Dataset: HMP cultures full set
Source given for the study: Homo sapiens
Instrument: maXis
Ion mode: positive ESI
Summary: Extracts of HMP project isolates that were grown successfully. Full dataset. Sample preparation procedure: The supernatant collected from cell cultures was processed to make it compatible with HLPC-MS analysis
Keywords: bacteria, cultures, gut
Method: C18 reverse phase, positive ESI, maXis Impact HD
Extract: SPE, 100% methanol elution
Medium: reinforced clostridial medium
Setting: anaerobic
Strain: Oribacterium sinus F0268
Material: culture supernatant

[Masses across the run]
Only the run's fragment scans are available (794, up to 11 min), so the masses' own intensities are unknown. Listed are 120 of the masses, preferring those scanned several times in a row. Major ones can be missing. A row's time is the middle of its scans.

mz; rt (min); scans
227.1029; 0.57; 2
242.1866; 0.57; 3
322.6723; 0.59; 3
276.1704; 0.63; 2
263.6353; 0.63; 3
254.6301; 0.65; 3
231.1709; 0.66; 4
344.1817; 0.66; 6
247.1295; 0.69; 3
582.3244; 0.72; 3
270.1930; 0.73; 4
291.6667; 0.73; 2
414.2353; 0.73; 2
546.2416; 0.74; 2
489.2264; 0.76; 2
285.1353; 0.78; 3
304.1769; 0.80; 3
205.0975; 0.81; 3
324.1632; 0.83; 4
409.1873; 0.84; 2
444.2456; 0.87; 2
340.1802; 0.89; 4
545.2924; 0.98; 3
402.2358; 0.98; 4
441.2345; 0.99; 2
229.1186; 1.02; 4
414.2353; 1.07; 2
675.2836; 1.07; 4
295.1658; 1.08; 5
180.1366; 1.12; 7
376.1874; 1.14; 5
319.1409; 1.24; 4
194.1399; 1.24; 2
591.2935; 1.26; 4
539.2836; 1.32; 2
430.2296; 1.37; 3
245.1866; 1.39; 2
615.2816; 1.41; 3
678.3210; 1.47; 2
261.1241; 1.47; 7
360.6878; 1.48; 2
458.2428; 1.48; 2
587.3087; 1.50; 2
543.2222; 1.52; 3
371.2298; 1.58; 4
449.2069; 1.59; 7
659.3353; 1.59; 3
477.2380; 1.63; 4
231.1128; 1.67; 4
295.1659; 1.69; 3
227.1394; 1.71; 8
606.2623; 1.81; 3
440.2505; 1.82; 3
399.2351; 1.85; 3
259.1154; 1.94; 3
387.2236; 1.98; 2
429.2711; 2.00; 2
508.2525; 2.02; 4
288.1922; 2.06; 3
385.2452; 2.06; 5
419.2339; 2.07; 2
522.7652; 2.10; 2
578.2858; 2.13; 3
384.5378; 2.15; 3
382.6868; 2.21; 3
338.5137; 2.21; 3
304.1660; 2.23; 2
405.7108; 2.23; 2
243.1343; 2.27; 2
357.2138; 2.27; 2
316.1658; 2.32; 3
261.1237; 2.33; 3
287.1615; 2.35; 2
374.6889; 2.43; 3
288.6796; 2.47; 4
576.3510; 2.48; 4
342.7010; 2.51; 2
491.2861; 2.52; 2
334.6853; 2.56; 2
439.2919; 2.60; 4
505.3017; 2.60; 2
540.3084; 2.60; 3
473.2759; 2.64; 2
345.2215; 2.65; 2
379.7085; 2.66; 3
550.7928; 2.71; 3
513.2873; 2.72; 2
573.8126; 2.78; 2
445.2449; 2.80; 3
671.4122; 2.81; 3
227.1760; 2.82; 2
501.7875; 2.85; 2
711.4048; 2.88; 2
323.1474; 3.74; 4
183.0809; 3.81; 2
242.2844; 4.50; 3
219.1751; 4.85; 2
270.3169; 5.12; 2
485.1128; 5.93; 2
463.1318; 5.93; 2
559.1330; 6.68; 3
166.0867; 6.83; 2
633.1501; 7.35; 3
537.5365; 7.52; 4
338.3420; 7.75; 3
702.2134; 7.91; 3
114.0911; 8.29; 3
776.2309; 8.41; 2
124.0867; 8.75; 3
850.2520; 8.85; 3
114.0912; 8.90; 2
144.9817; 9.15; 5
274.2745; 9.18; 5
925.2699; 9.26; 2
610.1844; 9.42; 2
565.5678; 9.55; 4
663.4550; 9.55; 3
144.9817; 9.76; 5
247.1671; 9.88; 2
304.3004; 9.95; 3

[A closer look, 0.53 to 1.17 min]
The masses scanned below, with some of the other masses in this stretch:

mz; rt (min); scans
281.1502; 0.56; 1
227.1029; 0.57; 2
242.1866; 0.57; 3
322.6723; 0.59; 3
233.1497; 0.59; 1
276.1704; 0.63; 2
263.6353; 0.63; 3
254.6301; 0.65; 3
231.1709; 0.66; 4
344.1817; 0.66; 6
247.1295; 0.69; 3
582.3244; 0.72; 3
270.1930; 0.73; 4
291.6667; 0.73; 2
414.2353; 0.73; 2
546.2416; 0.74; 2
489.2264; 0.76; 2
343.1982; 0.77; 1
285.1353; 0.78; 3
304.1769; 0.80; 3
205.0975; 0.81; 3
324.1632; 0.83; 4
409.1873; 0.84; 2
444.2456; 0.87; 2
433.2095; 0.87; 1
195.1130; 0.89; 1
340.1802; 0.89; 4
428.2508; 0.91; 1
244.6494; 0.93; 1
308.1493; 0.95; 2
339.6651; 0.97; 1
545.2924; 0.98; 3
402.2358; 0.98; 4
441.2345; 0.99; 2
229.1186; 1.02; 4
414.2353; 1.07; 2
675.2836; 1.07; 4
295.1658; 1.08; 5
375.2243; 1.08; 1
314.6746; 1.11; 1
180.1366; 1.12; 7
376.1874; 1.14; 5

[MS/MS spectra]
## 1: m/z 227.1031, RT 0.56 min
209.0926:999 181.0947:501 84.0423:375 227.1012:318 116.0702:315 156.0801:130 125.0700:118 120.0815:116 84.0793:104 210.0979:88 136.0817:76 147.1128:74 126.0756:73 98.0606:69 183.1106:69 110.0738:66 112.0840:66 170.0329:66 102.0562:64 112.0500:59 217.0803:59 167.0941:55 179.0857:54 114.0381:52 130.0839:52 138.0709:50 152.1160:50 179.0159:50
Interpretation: Composition C10H15N2O4+; not identified further. Confidence 0.99. Likely class: Carboxylic acids and derivatives. May be an in-source fragment.
Assigned peaks: 227.1012 C10H15N2O4+ precursor | 209.0926 C10H13N2O3+ | 125.0700 C6H9N2O+ | 120.0815 C8H10N+ | 116.0702 C5H10NO2+ | 98.0606 C5H8NO+ | 84.0793 C5H10N+

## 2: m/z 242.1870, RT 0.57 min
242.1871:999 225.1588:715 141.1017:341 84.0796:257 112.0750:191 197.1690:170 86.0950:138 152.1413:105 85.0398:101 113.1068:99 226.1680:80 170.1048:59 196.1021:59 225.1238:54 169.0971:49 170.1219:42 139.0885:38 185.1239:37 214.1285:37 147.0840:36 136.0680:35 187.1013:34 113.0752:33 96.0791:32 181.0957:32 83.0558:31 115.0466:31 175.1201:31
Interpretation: C12H24N3O2+; most likely C12H23N3O2 as [M+H]+. No structure assigned. Confidence 0.71.
Assigned peaks: 242.1871 C12H24N3O2+ precursor | 225.1588 C12H21N2O2+ | 169.0971 C8H13N2O2+ | 141.1017 C7H13N2O+ | 113.1068 C6H13N2+ | 112.0750 C6H10NO+ | 86.0950 C5H12N+ | 85.0398 C3H5N2O+ | 84.0796 C5H10N+
Possible structures for C12H23N3O2 [M+H]+ (probability): 3-(4-aminobutyl)-6-(2-methylpropyl)piperazine-2,5-dione, CC(C)CC1NC(=O)C(CCCCN)NC1=O, p=40% | 3-(4-aminobutyl)-6-[(2S)-butan-2-yl]piperazine-2,5-dione, CCC(C)C1NC(=O)C(CCCCN)NC1=O (in silico), p=10% | none of these, p=50%

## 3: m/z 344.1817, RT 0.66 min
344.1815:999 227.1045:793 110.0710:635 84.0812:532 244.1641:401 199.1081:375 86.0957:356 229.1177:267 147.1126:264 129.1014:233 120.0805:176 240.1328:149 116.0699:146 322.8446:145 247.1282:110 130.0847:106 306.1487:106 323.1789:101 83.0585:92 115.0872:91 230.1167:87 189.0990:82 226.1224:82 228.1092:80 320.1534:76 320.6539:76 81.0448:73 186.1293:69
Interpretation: C15H26N3O6+; most likely C15H25N3O6 as [M+H]+. No structure assigned. Confidence 0.90.
Assigned peaks: 344.1815 C15H26N3O6+ precursor | 247.1282 C10H19N2O5+ | 244.1641 C11H22N3O3+ | 240.1328 C11H18N3O3+ | 230.1167 C14H16NO2+ | 229.1177 C10H17N2O4+ | 227.1045 C13H13N3O+• | 199.1081 C9H15N2O3+ | 147.1126 C6H15N2O2+ | 130.0847 C6H12NO2+ | 129.1014 C6H13N2O+ | 120.0805 C8H10N+ | 116.0699 C5H10NO2+ | 115.0872 C5H11N2O+ | 110.0710 C5H8N3+ | 86.0957 C5H12N+ | 84.0812 C5H10N+ | 81.0448 C4H5N2+

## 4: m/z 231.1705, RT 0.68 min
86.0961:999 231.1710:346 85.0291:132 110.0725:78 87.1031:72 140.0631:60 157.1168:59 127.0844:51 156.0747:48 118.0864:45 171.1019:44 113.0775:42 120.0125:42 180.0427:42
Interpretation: C11H23N2O3+; most likely C11H22N2O3 as [M+H]+. No structure assigned. Confidence 0.90. Likely class: Carboxylic acids and derivatives.
Assigned peaks: 231.1710 C11H23N2O3+ precursor | 171.1019 C9H15O3+ | 118.0864 C5H12NO2+ | 86.0961 C5H12N+ | 85.0291 C4H5O2+

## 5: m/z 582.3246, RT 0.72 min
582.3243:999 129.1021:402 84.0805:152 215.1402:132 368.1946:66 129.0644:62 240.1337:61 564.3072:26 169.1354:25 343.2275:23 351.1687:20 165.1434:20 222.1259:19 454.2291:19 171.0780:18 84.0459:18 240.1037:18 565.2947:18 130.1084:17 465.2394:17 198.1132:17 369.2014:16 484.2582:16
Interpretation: C26H44N7O8+; most likely C26H43N7O8 as [M+H]+. No structure assigned. Confidence 0.95. Likely class: Polypeptides.
Assigned peaks: 582.3243 C26H44N7O8+ precursor | 565.2947 C26H41N6O8+ | 369.2014 C18H29N2O6+ | 368.1946 C16H26N5O5+ | 240.1337 C11H18N3O3+ | 222.1259 C16H16N+ | 215.1402 C13H17N3+• | 198.1132 C10H16NO3+ | 129.1021 C6H13N2O+ | 84.0805 C5H10N+

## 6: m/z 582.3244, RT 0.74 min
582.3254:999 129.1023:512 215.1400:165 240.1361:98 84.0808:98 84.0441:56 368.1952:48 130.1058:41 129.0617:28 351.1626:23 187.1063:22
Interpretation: C26H44N7O8+; most likely C26H43N7O8 as [M+H]+. No structure assigned. Confidence 0.97. Likely class: Polypeptides.
Assigned peaks: 582.3254 C26H44N7O8+ precursor | 215.1400 C10H19N2O3+ | 187.1063 C8H15N2O3+ | 129.1023 C6H13N2O+ | 84.0808 C5H10N+ | 84.0441 C4H6NO+

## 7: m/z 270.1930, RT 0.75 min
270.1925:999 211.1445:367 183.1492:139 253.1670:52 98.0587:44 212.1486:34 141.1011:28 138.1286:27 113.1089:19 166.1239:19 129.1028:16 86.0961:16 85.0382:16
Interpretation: C12H24N5O2+; most likely C12H23N5O2 as [M+H]+. No structure assigned. Confidence 0.96. Likely class: Carboxylic acids and derivatives.
Assigned peaks: 270.1925 C12H24N5O2+ precursor | 253.1670 C12H21N4O2+ | 211.1445 C11H19N2O2+ | 183.1492 C10H19N2O+ | 141.1011 C7H13N2O+ | 129.1028 C6H13N2O+ | 86.0961 C5H12N+
Possible structures for C12H23N5O2 [M+H]+ (probability): cyclo(L-Leu-Arg), CC(C)CC1NC(=O)C(CCCNC(=N)N)NC1=O, p=44% | CCC(C)C1NC(=O)C(CCCNC(=N)N)NC1=O (in silico), p=7% | none of these, p=49%

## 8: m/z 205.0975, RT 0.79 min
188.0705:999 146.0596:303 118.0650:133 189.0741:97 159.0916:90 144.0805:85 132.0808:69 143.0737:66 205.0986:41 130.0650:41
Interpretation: [M+H]+, C11H12N2O2, NC(Cc1c[nH]c2ccccc12)C(=O)O, Tryptophan [level 2] Alternative with the same formula: O=C(O)CNCc1c[nH]c2ccccc12. Class: Organoheterocyclic compounds / Indoles and derivatives.
Assigned peaks: 205.0986 C11H13N2O2+ precursor | 188.0705 C11H10NO2+ | 159.0916 C10H11N2+ | 146.0596 C9H8NO+ | 144.0805 C10H10N+ | 132.0808 C9H10N+ | 130.0650 C9H8N+ | 118.0650 C8H8N+

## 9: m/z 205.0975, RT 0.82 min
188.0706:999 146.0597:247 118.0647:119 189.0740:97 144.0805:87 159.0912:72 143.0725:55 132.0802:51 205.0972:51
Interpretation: Level 2: Tryptophan | C11H12N2O2 | [M+H]+ | NC(Cc1c[nH]c2ccccc12)C(=O)O Could also be O=C(O)CNCc1c[nH]c2ccccc12. Belongs to Organoheterocyclic compounds / Indoles and derivatives.
Assigned peaks: 205.0972 C11H13N2O2+ precursor | 188.0706 C11H10NO2+ | 159.0912 C10H11N2+ | 146.0597 C9H8NO+ | 144.0805 C10H10N+ | 132.0802 C9H10N+ | 118.0647 C8H8N+

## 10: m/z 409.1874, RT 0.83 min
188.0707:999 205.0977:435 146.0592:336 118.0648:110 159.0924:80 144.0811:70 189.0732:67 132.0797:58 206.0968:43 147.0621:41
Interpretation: Comes out with scan 8, and together they fit one molecule, C11H12N2O2, as [M+H]+ there and [2M+H]+ here. That would make the ion C22H25N4O4+.
Assigned peaks: 206.0968 C15H12N+ | 205.0977 C11H13N2O2+ | 188.0707 C11H10NO2+ | 159.0924 C10H11N2+ | 146.0592 C9H8NO+ | 144.0811 C10H10N+ | 132.0797 C9H10N+ | 118.0648 C8H8N+

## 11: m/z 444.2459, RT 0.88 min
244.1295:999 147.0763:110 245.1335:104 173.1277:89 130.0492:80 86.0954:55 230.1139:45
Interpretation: C19H34N5O7+; most likely C19H33N5O7 as [M+H]+. No structure assigned. Confidence 0.98.
Assigned peaks: 244.1295 C10H18N3O4+ | 230.1139 C9H16N3O4+ | 173.1277 C8H17N2O2+ | 147.0763 C5H11N2O3+ | 130.0492 C5H8NO3+ | 86.0954 C5H12N+
Possible structures for C19H33N5O7 [M+H]+ (probability): CCC(C)C(NC(=O)C(N)CO)C(=O)N1CCCC1C(=O)NC(CCC(N)=O)C(=O)O (in silico), p=13% | CC(C)CC(NC(=O)C(N)CO)C(=O)N1CCCC1C(=O)NC(CCC(N)=O)C(=O)O (in silico), p=6% | none of these, p=81%

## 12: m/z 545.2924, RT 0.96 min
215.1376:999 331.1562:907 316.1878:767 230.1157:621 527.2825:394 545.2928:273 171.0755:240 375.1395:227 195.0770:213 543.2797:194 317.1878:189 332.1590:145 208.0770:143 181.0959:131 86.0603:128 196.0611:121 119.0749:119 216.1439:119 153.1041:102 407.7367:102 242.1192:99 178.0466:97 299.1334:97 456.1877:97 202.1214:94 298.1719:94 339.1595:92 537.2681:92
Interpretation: C23H41N6O9+; most likely C23H40N6O9 as [M+H]+. No structure assigned. Confidence 0.92. Likely class: Carboxylic acids and derivatives.
Assigned peaks: 545.2928 C23H41N6O9+ precursor | 527.2825 C23H39N6O8+ | 375.1395 C15H23N2O9+ | 331.1562 C8H23N6O8+ | 317.1878 C21H23N3+• | 298.1719 C9H24N5O6+ | 215.1376 C10H19N2O3+ | 202.1214 C13H16NO+ | 195.0770 C9H11N2O3+ | 181.0959 C9H13N2O2+ | 171.0755 C7H11N2O3+ | 86.0603 C4H8NO+
Possible structures for C23H40N6O9 [M+H]+ (probability): CC(C)C(NC(=O)C1CCCN1C(=O)C(NC(=O)C(CCC(N)=O)NC(=O)C(N)C(C)O)C(C)O)C(=O)O (in silico), p=19% | none of these, p=81%

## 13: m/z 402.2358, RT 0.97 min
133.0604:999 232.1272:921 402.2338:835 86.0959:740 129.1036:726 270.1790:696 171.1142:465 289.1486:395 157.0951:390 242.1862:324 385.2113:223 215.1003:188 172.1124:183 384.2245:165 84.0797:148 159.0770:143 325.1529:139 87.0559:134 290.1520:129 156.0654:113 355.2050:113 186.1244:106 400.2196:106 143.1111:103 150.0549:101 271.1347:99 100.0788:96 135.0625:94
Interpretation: C17H32N5O6+; most likely C17H31N5O6 as [M+H]+. No structure assigned. Confidence 0.95. Likely class: Polypeptides.
Assigned peaks: 402.2338 C17H32N5O6+ precursor | 384.2245 C17H30N5O5+ | 289.1486 C11H21N4O5+ | 270.1790 C13H24N3O3+ | 242.1862 C12H24N3O2+ | 232.1272 C9H18N3O4+ | 215.1003 C7H13N5O3+• | 172.1124 C12H14N+ | 159.0770 C6H11N2O3+ | 156.0654 C7H10NO3+ | 150.0549 C8H8NO2+ | 133.0604 C4H9N2O3+ | 87.0559 C3H7N2O+ | 86.0959 C5H12N+ | 84.0797 C5H10N+

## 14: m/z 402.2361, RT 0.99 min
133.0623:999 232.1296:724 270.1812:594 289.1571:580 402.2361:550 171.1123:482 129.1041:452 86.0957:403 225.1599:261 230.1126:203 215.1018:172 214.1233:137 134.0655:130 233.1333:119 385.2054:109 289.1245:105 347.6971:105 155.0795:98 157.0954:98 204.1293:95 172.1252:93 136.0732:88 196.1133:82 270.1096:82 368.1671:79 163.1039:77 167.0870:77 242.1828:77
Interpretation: C17H32N5O6+; most likely C17H31N5O6 as [M+H]+. No structure assigned. Confidence 0.94. Likely class: Polypeptides.
Assigned peaks: 402.2361 C17H32N5O6+ precursor | 385.2054 C17H29N4O6+ | 289.1245 C11H19N3O6+• | 270.1812 C13H24N3O3+ | 232.1296 C9H18N3O4+ | 230.1126 C9H16N3O4+ | 225.1599 C12H21N2O2+ | 215.1018 C9H15N2O4+ | 214.1233 C14H16NO+ | 171.1123 C8H15N2O2+ | 133.0623 C7H7N3+• | 86.0957 C5H12N+
Possible structures for C17H31N5O6 [M+H]+ (probability): CCC(C)C(N)C(=O)NCC(=O)NC(C(=O)NC(CC(N)=O)C(=O)O)C(C)C (in silico), p=7% | CC(C)CC(N)C(=O)NCC(=O)NC(C(=O)NC(CC(N)=O)C(=O)O)C(C)C (in silico), p=5% | none of these, p=88%

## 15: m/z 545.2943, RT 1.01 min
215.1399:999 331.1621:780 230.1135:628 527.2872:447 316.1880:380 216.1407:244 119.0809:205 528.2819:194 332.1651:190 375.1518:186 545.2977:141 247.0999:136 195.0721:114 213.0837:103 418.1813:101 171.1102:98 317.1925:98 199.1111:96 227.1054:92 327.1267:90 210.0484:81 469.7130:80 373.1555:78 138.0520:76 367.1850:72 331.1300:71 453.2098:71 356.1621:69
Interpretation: C23H41N6O9+; most likely C23H40N6O9 as [M+H]+. No structure assigned. Confidence 0.77.
Assigned peaks: 545.2977 C23H41N6O9+ precursor | 418.1813 C17H28N3O9+ | 375.1518 C14H23N4O8+ | 367.1850 C18H27N2O6+ | 230.1135 C9H16N3O4+ | 227.1054 C15H15O2+ | 215.1399 C10H19N2O3+ | 199.1111 C14H15O+ | 195.0721 C4H11N4O5+ | 119.0809 C4H11N2O2+
Possible structures for C23H40N6O9 [M+H]+ (probability): CC(C)C(NC(=O)C1CCCN1C(=O)C(NC(=O)C(CCC(N)=O)NC(=O)C(N)C(C)O)C(C)O)C(=O)O (in silico), p=12% | none of these, p=88%

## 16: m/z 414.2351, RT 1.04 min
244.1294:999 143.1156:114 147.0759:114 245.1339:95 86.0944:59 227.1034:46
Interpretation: C18H32N5O6+; most likely C18H31N5O6 as [M+H]+. No structure assigned. Confidence 0.98. Likely class: Polypeptides.
Assigned peaks: 244.1294 C10H18N3O4+ | 227.1034 C10H15N2O4+ | 147.0759 C5H11N2O3+
Possible structures for C18H31N5O6 [M+H]+ (probability): CCC(C)C(NC(=O)CN)C(=O)N1CCCC1C(=O)NC(CCC(N)=O)C(=O)O (in silico), p=11% | CC(C)CC(NC(=O)CN)C(=O)N1CCCC1C(=O)NC(CCC(N)=O)C(=O)O (in silico), p=5% | none of these, p=84%

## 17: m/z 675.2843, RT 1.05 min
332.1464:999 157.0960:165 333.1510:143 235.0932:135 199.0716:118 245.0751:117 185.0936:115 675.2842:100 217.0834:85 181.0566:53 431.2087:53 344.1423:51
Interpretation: C27H43N6O14+; most likely C27H42N6O14 as [M+H]+. No structure assigned. Confidence 0.94. Likely class: Polypeptides.
Assigned peaks: 675.2842 C27H43N6O14+ precursor | 245.0751 C9H13N2O6+ | 217.0834 C9H9N6O+ | 185.0936 C11H11N3+• | 157.0960 C7H13N2O2+

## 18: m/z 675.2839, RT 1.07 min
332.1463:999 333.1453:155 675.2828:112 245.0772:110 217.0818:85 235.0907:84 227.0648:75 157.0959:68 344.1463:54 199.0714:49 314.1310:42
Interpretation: C27H43N6O14+; most likely C27H42N6O14 as [M+H]+. No structure assigned. Confidence 0.94. Likely class: Polypeptides.
Assigned peaks: 675.2828 C27H43N6O14+ precursor | 314.1310 C8H20N5O8+ | 235.0907 C8H15N2O6+ | 227.0648 C9H11N2O5+ | 157.0959 C7H13N2O2+

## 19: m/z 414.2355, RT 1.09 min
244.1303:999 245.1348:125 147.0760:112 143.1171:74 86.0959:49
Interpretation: C18H32N5O6+; most likely C18H31N5O6 as [M+H]+. No structure assigned. Confidence 0.99. Likely class: Polypeptides.
Assigned peaks: 147.0760 C5H11N2O3+ | 143.1171 C7H15N2O+ | 86.0959 C5H12N+
Possible structures for C18H31N5O6 [M+H]+ (probability): CCC(C)C(NC(=O)CN)C(=O)N1CCCC1C(=O)NC(CCC(N)=O)C(=O)O (in silico), p=11% | CC(C)CC(NC(=O)CN)C(=O)N1CCCC1C(=O)NC(CCC(N)=O)C(=O)O (in silico), p=5% | none of these, p=84%

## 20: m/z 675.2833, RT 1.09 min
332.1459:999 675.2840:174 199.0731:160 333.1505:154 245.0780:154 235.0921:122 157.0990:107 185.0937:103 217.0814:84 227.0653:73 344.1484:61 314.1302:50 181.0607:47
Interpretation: C27H43N6O14+; most likely C27H42N6O14 as [M+H]+. No structure assigned. Confidence 0.94. Likely class: Polypeptides.
Assigned peaks: 675.2840 C27H43N6O14+ precursor | 199.0731 C9H7N6+ | 185.0937 C11H11N3+• | 181.0607 C8H9N2O3+
Possible structures for C27H42N6O14 [M+H]+ (probability): CC(C)C(NC(=O)C(CC(=O)O)NC(=O)C(N)CCC(=O)O)C(=O)N1CCCC1C(=O)NC(CO)C(=O)NC(CCC(=O)O)C(=O)O (in silico), p=11% | CC(C)C(NC(=O)C(CCC(=O)O)NC(=O)C(N)CC(=O)O)C(=O)N1CCCC1C(=O)NC(CO)C(=O)NC(CCC(=O)O)C(=O)O (in silico), p=4% | none of these, p=85%

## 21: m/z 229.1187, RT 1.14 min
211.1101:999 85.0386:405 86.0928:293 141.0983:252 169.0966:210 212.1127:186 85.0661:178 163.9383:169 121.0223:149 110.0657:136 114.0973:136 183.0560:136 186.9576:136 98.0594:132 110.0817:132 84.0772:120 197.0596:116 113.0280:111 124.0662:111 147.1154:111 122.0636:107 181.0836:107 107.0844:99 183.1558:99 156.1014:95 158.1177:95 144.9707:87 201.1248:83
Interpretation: Composition C10H17N2O4+; not identified further. A better scan would help confirm this.

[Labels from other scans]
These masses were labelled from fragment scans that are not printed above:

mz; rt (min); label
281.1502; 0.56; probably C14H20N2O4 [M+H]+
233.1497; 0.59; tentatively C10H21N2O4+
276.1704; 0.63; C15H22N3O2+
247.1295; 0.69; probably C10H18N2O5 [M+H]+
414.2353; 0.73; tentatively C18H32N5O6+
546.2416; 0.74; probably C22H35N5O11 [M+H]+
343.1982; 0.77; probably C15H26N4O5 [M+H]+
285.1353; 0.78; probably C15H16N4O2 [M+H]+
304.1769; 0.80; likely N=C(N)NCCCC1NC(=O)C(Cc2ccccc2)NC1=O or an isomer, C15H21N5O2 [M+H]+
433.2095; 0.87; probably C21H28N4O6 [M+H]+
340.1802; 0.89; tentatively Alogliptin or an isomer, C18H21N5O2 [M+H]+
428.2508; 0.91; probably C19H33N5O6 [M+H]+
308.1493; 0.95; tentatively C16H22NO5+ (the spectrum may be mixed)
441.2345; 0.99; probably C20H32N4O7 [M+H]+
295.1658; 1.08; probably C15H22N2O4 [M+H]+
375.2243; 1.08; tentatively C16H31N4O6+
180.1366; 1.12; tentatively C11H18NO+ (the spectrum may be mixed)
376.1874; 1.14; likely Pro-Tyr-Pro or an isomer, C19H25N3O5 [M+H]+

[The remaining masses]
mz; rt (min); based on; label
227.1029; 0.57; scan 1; C10H15N2O4+
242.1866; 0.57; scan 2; probably C12H23N3O2 [M+H]+
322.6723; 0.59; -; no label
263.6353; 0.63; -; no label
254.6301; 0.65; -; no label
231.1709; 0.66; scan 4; probably C11H22N2O3 [M+H]+
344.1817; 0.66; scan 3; probably C15H25N3O6 [M+H]+
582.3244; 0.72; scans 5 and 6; probably C26H43N7O8 [M+H]+
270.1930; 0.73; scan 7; probably C12H23N5O2 [M+H]+
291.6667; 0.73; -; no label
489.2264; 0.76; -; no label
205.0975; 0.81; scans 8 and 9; putatively Tryptophan or an isomer, C11H12N2O2 [M+H]+
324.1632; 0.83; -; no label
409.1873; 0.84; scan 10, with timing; probably [2M+H]+ of the molecule that gives 205.0975 (putatively Tryptophan or an isomer)
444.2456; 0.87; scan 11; probably C19H33N5O7 [M+H]+
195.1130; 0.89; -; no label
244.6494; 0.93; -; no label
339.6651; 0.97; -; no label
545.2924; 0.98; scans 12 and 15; probably C23H40N6O9 [M+H]+
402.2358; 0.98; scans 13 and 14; probably C17H31N5O6 [M+H]+
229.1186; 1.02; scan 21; probably C10H17N2O4+
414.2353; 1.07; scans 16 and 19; probably C18H31N5O6 [M+H]+
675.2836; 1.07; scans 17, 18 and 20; probably C27H42N6O14 [M+H]+
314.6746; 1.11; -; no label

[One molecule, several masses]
- At 0.81 min, 2 masses probably come from one molecule, putatively Tryptophan or an isomer (C11H12N2O2): 205.0975 [M+H]+ and 409.1873 [2M+H]+.